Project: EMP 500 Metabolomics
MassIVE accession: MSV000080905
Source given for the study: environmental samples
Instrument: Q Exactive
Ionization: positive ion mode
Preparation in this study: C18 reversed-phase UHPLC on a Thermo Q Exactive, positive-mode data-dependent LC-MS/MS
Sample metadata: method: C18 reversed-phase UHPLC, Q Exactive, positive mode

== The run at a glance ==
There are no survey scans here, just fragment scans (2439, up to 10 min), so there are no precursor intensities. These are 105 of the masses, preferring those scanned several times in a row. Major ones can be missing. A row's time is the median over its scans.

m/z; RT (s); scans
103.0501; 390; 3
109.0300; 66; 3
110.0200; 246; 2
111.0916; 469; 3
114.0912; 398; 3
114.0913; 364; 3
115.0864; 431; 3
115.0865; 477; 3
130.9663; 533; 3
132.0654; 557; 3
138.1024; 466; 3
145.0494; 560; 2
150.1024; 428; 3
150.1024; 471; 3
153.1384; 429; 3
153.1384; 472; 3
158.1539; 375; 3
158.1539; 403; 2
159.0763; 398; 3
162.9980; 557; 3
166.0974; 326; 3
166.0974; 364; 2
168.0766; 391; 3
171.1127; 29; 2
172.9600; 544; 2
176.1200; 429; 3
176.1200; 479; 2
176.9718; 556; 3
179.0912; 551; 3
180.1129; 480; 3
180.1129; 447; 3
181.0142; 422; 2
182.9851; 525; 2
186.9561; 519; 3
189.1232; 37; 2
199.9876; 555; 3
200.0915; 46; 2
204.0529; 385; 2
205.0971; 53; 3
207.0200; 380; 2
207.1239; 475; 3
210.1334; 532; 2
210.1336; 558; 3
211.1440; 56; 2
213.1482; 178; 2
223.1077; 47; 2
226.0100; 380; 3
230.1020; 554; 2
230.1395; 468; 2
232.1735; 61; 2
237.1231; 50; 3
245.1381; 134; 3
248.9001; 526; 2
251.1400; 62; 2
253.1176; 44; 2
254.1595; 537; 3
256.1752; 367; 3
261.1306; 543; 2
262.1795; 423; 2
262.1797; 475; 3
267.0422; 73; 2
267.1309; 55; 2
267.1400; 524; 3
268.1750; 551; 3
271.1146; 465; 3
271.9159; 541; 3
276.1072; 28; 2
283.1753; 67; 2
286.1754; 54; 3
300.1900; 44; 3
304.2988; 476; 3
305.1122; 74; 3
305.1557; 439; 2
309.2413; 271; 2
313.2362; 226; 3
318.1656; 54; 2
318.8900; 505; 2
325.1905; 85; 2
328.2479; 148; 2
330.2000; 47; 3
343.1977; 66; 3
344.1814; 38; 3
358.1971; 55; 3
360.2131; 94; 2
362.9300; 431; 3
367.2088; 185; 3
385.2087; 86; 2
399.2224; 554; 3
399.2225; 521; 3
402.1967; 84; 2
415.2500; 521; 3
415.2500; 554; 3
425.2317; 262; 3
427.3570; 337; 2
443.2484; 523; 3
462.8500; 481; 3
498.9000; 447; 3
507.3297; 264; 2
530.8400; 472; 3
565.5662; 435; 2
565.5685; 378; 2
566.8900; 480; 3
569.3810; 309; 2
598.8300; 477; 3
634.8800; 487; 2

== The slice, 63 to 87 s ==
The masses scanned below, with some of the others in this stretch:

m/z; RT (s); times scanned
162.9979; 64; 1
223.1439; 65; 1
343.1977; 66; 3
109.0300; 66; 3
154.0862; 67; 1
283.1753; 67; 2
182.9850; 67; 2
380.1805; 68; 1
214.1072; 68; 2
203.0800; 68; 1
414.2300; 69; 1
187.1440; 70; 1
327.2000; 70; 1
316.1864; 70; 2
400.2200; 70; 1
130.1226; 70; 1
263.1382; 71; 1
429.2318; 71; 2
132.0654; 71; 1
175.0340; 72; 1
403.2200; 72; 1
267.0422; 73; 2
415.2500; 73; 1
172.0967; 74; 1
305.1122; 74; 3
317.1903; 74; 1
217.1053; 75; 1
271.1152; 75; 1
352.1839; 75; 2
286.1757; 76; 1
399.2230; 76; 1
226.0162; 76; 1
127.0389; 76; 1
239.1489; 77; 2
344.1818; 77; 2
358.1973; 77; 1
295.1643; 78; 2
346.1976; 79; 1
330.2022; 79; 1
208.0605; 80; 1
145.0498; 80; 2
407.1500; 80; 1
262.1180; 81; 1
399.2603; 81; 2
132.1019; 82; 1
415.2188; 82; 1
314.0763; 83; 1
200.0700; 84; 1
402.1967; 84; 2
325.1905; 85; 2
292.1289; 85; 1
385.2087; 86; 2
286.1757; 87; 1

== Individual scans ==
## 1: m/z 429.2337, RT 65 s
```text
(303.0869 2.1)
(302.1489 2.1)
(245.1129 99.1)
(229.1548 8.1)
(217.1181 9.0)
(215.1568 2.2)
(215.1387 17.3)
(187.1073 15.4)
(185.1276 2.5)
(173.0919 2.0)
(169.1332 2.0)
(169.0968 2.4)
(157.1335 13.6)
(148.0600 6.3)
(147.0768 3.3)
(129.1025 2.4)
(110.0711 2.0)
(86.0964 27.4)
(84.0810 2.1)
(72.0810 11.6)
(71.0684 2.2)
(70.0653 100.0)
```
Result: Likely formula C19H32N4O7 ([M+H]+, ion C19H33N4O7+).
Peak assignments:
  245.1129 C10H17N2O5+ (loss of C9H16N2O2)
  229.1548 C11H21N2O3+
  217.1181 C9H17N2O4+
  215.1387 C10H19N2O3+
  187.1073 C8H15N2O3+
  157.1335 C8H17N2O+
  148.0600 C5H10NO4+
  86.0964 C5H12N+
  72.0810 C4H10N+
  70.0653 C4H8N+

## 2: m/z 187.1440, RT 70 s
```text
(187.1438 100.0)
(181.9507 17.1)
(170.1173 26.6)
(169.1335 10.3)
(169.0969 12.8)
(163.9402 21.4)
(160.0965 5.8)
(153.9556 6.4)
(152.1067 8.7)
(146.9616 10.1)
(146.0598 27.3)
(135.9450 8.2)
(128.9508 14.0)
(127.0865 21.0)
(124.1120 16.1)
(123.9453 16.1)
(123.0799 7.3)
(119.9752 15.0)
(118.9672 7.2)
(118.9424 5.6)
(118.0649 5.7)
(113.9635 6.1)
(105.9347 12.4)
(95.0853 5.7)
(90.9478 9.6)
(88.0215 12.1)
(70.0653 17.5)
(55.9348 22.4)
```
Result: The ion is C9H19N2O2+. This scan alone may not settle the call.

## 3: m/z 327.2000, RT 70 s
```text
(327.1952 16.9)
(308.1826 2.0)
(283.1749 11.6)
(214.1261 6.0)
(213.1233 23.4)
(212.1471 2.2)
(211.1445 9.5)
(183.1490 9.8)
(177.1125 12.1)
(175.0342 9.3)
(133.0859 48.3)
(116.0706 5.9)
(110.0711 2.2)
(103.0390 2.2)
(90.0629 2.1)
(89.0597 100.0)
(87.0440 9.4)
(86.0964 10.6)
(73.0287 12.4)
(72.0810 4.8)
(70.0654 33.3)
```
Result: Small ions: 116.0706 C5H10NO2+, 89.0597 C4H9O2+, 87.0440 C4H7O2+, 86.0964 C5H12N+, 73.0287 C3H5O2+, 70.0654 C4H8N+. Often a marker: 89.0597 (polyethylene glycol unit), 70.0654 (proline immonium); isomers are possible.

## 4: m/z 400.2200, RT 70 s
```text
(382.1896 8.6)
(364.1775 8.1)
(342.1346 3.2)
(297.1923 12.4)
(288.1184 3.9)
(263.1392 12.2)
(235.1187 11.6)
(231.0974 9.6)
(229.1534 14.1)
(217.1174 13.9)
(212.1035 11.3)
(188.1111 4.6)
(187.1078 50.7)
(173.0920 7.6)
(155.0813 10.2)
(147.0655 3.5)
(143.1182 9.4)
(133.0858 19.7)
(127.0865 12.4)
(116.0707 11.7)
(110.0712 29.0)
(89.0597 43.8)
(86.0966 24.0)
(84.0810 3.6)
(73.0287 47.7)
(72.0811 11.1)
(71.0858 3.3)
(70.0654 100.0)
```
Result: Best ion formula, uncertain: C17H30N5O6+.
Peak assignments:
  297.1923 C14H25N4O3+ (loss of C3H5NO3)
  263.1392 C14H19N2O3+ (loss of C3H11N3O3)
  231.0974 C9H15N2O5+ (loss of C8H15N3O)
  217.1174 C9H17N2O4+ (loss of C8H13N3O2)
  212.1035 C9H14N3O3+ (loss of C8H16N2O3)
  187.1078 C8H15N2O3+
  173.0920 C7H13N2O3+
  155.0813 C7H11N2O2+
  143.1182 C7H15N2O+
  133.0858 C6H13O3+
  127.0865 C6H11N2O+
  116.0707 C5H10NO2+
  110.0712 C5H8N3+
  89.0597 C4H9O2+
  86.0966 C5H12N+
  73.0287 C3H5O2+
  72.0811 C4H10N+
  70.0654 C4H8N+

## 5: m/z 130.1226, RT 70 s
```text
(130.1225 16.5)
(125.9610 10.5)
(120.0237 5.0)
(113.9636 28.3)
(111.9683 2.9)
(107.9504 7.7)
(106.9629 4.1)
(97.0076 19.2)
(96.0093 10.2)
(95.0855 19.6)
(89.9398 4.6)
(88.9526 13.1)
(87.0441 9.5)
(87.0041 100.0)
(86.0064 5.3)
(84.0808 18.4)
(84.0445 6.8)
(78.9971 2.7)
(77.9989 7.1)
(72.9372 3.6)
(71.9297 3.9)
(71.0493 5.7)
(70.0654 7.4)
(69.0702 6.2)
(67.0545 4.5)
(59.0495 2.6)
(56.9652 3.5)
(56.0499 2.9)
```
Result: Likely formula C7H15NO ([M+H]+, ion C7H16NO+). Some main peaks are unassigned, so the spectrum may be mixed.

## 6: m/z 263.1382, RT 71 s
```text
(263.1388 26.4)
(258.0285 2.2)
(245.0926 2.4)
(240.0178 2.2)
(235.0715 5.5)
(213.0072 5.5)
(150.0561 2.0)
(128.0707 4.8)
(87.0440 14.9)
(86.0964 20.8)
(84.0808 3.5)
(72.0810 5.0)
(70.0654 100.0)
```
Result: Likely formula C14H18N2O3 ([M+H]+, ion C14H19N2O3+).
Peak assignments:
  263.1388 precursor
  128.0707 C6H10NO2+ (loss of C8H9NO)
  87.0440 C4H7O2+ (loss of C10H12N2O)
  86.0964 C5H12N+ (loss of C9H7NO3)
  72.0810 C4H10N+ (loss of C10H9NO3)
  70.0654 C4H8N+ (loss of C10H11NO3)
Ranked candidates for C14H18N2O3 [M+H]+:
  Prolylyphenylalanine, O=C(O)C(Cc1ccccc1)NC(=O)C1CCCN1 0.22
  other 0.78

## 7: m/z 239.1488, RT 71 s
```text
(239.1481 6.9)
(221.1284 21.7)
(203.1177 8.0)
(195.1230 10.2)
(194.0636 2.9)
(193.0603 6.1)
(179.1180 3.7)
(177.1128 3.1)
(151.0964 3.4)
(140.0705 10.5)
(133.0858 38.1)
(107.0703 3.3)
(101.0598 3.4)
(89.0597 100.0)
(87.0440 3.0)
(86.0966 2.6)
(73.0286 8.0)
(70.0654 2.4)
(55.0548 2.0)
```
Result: The ion is C10H23O6+. May be an in-source fragment.
Peak assignments:
  239.1481 precursor
  195.1230 C8H19O5+ (loss of C2H4O)
  133.0858 C6H13O3+ (loss of C4H10O3)
  89.0597 C4H9O2+ (loss of C6H14O4)
  73.0286 C3H5O2+

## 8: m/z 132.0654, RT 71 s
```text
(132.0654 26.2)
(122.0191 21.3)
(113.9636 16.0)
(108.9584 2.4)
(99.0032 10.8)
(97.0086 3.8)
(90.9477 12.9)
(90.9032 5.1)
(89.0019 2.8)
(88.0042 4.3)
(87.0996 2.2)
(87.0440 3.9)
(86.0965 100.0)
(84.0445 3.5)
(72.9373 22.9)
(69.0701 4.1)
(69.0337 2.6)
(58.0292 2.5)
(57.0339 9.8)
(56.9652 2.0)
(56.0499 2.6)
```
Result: Best ion formula, uncertain: C5H10NO3+. Some main peaks are unassigned, so the spectrum may be mixed.

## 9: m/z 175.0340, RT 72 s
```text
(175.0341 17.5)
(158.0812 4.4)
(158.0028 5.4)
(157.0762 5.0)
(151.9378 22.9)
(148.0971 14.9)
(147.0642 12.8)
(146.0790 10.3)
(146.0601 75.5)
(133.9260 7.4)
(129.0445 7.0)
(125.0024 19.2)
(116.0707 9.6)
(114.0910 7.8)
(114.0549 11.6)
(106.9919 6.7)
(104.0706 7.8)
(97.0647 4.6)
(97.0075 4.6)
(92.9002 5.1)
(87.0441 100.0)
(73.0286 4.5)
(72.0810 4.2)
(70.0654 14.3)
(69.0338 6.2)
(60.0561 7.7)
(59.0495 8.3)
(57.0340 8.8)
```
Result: Reads as inorganic or metal-containing ion. This scan alone may not settle the call.

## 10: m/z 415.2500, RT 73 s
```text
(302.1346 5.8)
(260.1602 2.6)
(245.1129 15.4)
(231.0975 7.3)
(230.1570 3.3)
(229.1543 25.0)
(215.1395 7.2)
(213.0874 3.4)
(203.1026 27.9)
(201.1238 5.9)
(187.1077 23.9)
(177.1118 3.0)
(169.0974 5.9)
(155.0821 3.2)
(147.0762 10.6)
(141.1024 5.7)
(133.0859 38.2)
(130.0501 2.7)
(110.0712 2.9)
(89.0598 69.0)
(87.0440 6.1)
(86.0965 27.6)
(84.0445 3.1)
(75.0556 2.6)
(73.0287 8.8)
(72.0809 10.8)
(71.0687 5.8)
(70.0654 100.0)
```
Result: Small ions: 147.0762 C5H11N2O3+, 141.1024 C7H13N2O+, 89.0598 C4H9O2+, 87.0440 C4H7O2+, 86.0965 C5H12N+, 73.0287 C3H5O2+, 72.0809 C4H10N+, 70.0654 C4H8N+. Often a marker: 89.0598 (polyethylene glycol unit), 86.0965 (leucine or isoleucine immonium), 70.0654 (proline immonium); isomers are possible.

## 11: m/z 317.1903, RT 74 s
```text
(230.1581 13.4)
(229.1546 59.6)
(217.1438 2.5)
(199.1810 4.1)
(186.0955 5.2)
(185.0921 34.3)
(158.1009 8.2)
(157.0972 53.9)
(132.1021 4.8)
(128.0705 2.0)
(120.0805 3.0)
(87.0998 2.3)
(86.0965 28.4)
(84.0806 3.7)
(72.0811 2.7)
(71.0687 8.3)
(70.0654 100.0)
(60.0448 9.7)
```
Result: Likely formula C14H25N3O5 ([M+H]+, ion C14H26N3O5+). What was isolated is the M+1 isotope of that ion.

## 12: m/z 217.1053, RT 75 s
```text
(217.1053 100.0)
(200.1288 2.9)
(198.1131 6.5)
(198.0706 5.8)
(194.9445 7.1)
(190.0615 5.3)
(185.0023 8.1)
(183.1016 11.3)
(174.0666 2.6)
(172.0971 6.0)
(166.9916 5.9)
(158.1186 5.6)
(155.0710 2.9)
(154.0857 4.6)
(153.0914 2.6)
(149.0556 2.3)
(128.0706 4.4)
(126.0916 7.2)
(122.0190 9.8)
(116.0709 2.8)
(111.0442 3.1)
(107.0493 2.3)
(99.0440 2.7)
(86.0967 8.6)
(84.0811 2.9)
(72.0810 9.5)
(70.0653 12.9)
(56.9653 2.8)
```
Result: Best ion formula, uncertain: C9H14N4NaO+. This scan alone may not settle the call.

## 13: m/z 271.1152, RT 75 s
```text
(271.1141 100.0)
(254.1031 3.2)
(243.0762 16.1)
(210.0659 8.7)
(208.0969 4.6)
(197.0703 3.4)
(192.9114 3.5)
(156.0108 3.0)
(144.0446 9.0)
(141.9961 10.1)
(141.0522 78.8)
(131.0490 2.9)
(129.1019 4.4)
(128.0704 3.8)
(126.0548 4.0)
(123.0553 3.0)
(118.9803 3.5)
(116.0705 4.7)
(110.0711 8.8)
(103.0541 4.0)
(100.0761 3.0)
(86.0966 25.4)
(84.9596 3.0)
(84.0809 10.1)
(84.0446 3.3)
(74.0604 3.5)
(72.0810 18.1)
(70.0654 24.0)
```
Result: Small ions: 116.0705 C5H10NO2+, 103.0541 C8H7+, 86.0966 C5H12N+, 84.0809 C5H10N+, 72.0810 C4H10N+, 70.0654 C4H8N+. Often a marker: 86.0966 (leucine or isoleucine immonium), 70.0654 (proline immonium); isomers are possible.

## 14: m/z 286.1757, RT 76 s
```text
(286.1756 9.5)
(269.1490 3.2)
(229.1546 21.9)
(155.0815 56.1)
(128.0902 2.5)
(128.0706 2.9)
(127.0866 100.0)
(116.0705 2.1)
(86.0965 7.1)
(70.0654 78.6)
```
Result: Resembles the [M+H]+ spectrum of diprotin A (CCC(C)C(N)C(=O)N1CCCC1C(=O)NC(C(=O)O)C(C)CC, m/z 342.2387); the precursor differs by -C4H8. So [M+H]+ of C13H23N3O4. The scaffold is a hypothesis.
Peak assignments:
  286.1756 precursor
  229.1546 C11H21N2O3+ (loss of C2H3NO)
  155.0815 C7H11N2O2+ (loss of C6H13NO2)
  127.0866 C6H11N2O+ (loss of C7H13NO3)
  116.0705 C5H10NO2+ (loss of C8H14N2O2)
  86.0965 C5H12N+
  70.0654 C4H8N+

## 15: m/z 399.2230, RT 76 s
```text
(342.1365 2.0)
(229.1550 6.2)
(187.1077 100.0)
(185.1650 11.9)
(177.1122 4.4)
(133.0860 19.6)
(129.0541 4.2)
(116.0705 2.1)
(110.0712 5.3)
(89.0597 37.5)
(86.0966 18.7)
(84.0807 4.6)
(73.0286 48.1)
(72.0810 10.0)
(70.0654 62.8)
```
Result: Small ions: 89.0597 C4H9O2+, 86.0966 C5H12N+, 73.0286 C3H5O2+, 72.0810 C4H10N+, 70.0654 C4H8N+. Often a marker: 89.0597 (polyethylene glycol unit), 86.0966 (leucine or isoleucine immonium), 70.0654 (proline immonium); isomers are possible. Formula candidates: C18H31N4O6+, score 0.21.

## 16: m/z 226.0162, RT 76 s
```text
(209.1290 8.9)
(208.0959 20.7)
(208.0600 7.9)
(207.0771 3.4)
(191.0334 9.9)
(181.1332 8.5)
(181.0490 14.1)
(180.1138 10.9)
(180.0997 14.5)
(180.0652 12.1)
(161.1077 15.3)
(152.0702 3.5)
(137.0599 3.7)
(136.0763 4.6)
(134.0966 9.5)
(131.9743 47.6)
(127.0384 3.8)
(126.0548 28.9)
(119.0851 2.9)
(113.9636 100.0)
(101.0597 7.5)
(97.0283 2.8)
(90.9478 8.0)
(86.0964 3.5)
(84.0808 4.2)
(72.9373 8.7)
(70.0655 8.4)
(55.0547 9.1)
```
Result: Reads as iron adduct ion (FeC5H15N2O2Cl+). This scan alone may not settle the call.

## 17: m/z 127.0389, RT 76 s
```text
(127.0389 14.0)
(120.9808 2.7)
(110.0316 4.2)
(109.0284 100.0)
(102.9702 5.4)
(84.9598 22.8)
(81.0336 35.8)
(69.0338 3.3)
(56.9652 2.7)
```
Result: The ion is C6H7O3+.
Peak assignments:
  127.0389 precursor
  109.0284 C6H5O2+ (loss of H2O)
  81.0336 C5H5O+ (loss of CH2O2)

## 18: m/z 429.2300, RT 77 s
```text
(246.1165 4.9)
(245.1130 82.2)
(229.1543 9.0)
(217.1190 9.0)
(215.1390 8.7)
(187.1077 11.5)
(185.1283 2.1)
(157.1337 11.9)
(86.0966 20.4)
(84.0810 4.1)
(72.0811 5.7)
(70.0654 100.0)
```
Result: Likely formula C19H32N4O7 ([M+H]+, ion C19H33N4O7+).
Peak assignments:
  245.1130 C10H17N2O5+ (loss of C9H16N2O2)
  229.1543 C11H21N2O3+
  217.1190 C9H17N2O4+
  215.1390 C10H19N2O3+
  187.1077 C8H15N2O3+
  157.1337 C8H17N2O+
  86.0966 C5H12N+
  84.0810 C5H10N+
  72.0811 C4H10N+
  70.0654 C4H8N+

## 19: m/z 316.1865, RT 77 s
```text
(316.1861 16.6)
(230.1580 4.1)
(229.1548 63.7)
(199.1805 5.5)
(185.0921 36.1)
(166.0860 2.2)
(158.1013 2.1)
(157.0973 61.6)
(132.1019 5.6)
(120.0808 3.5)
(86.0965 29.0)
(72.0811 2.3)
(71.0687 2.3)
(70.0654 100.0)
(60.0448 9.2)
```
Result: Tentatively Ser-Pro-Ile, CCC(C)C(NC(=O)C1CCCN1C(=O)C(N)CO)C(=O)O or a related isomer (C14H25N3O5, [M+H]+).
Peak assignments:
  316.1861 precursor
  229.1548 C11H21N2O3+ (loss of C3H5NO2)
  199.1805 C11H23N2O+ (loss of C3H3NO4)
  185.0921 C8H13N2O3+ (loss of C6H13NO2)
  157.0973 C7H13N2O2+ (loss of C7H13NO3)
  132.1019 C6H14NO2+ (loss of C8H12N2O3)
  86.0965 C5H12N+
  70.0654 C4H8N+
  60.0448 C2H6NO+

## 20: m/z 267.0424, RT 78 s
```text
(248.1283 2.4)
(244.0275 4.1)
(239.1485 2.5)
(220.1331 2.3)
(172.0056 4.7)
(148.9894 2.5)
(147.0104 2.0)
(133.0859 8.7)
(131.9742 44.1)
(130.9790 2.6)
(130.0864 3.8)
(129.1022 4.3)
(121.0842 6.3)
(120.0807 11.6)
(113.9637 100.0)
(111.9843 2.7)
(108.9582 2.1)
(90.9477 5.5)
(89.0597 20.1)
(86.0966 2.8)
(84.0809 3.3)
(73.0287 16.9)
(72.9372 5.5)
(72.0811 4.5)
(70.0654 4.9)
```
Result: Reads as iron adduct ion (FeC10H15N2O3+).

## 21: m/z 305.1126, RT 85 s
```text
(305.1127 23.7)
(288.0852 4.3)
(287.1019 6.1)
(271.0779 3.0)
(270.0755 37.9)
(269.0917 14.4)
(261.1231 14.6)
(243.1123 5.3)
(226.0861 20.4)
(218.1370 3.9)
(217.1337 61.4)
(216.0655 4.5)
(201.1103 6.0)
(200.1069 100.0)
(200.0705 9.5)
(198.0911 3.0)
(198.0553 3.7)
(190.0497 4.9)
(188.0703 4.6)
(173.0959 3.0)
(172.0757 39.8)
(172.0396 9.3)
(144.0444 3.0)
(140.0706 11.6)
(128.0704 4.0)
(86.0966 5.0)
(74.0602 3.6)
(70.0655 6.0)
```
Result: Best ion formula, uncertain: C15H17N2O5+.
Peak assignments:
  305.1127 precursor
  288.0852 C15H14NO5+ (loss of NH3)
  287.1019 C15H15N2O4+ (loss of H2O)
  270.0755 C15H12NO4+ (loss of H2O + NH3)
  269.0917 C15H13N2O3+ (loss of 2 H2O)
  261.1231 C14H17N2O3+ (loss of CO2)
  243.1123 C14H15N2O2+ (loss of CH2O3)
  226.0861 C14H12NO2+ (loss of CH5NO3)
  217.1337 C13H17N2O+ (loss of C2O4)
  216.0655 C12H10NO3+ (loss of C3H7NO2)
  200.1069 C13H14NO+ (loss of C2H3NO4)
  200.0705 C12H10NO2+ (loss of C3H7NO3)
  190.0497 C10H8NO3+ (loss of C5H9NO2)
  188.0703 C11H10NO2+ (loss of C4H7NO3)
  172.0757 C11H10NO+ (loss of C4H7NO4)
  172.0396 C10H6NO2+ (loss of C5H11NO3)
  140.0706 C7H10NO2+ (loss of C8H7NO3)
  128.0704 C6H10NO2+ (loss of C9H7NO3)
  86.0966 C5H12N+
  70.0655 C4H8N+

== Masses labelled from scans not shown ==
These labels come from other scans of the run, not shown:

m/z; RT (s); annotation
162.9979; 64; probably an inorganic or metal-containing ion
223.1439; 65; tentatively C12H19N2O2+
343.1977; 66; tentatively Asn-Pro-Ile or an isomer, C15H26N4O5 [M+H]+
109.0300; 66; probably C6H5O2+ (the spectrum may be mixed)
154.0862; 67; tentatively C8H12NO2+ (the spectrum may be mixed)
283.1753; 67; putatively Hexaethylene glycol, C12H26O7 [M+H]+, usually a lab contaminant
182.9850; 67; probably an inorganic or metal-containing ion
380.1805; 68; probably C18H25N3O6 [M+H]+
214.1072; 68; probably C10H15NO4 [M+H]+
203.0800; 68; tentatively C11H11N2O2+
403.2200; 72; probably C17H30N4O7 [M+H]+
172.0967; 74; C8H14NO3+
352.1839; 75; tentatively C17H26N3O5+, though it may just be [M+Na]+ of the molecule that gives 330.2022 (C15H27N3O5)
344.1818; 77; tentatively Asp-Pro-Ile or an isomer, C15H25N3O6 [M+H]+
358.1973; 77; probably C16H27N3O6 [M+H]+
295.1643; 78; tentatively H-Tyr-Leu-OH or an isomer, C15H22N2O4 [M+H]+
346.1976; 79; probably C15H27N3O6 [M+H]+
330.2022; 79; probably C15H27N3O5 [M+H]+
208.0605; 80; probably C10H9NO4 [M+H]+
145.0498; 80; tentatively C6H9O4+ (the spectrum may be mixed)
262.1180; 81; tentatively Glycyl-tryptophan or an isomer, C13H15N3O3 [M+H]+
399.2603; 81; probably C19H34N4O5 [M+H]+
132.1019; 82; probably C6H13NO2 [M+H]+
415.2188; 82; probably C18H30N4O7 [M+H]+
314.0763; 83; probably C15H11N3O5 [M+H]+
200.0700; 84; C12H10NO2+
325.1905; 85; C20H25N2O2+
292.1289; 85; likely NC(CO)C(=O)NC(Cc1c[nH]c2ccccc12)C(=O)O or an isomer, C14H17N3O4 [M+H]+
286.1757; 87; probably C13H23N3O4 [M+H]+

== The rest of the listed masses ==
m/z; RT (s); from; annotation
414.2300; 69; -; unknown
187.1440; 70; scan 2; probably C9H19N2O2+
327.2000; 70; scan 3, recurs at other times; unknown (perhaps background, or a peak's tail)
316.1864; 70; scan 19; tentatively Ser-Pro-Ile or an isomer, C14H25N3O5 [M+H]+
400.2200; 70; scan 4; tentatively C17H30N5O6+
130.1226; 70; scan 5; probably C7H15NO [M+H]+ (the spectrum may be mixed)
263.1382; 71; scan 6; probably C14H18N2O3 [M+H]+
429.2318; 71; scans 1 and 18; probably C19H32N4O7 [M+H]+
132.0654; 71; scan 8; tentatively C5H10NO3+ (the spectrum may be mixed)
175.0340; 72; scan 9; probably an inorganic or metal-containing ion
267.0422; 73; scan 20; probably an iron adduct ion
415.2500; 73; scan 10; unknown
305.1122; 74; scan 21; tentatively C15H17N2O5+
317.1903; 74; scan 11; perhaps an isotope peak of C14H26N3O5+
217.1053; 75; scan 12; tentatively C9H14N4NaO+
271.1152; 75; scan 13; unknown
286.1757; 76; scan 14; probably C13H23N3O4 [M+H]+
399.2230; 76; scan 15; unknown
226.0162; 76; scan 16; probably an iron adduct ion
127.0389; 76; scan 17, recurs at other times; C6H7O3+ (perhaps background, or a peak's tail)
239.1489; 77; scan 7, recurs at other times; C10H23O6+ (perhaps background, or a peak's tail)
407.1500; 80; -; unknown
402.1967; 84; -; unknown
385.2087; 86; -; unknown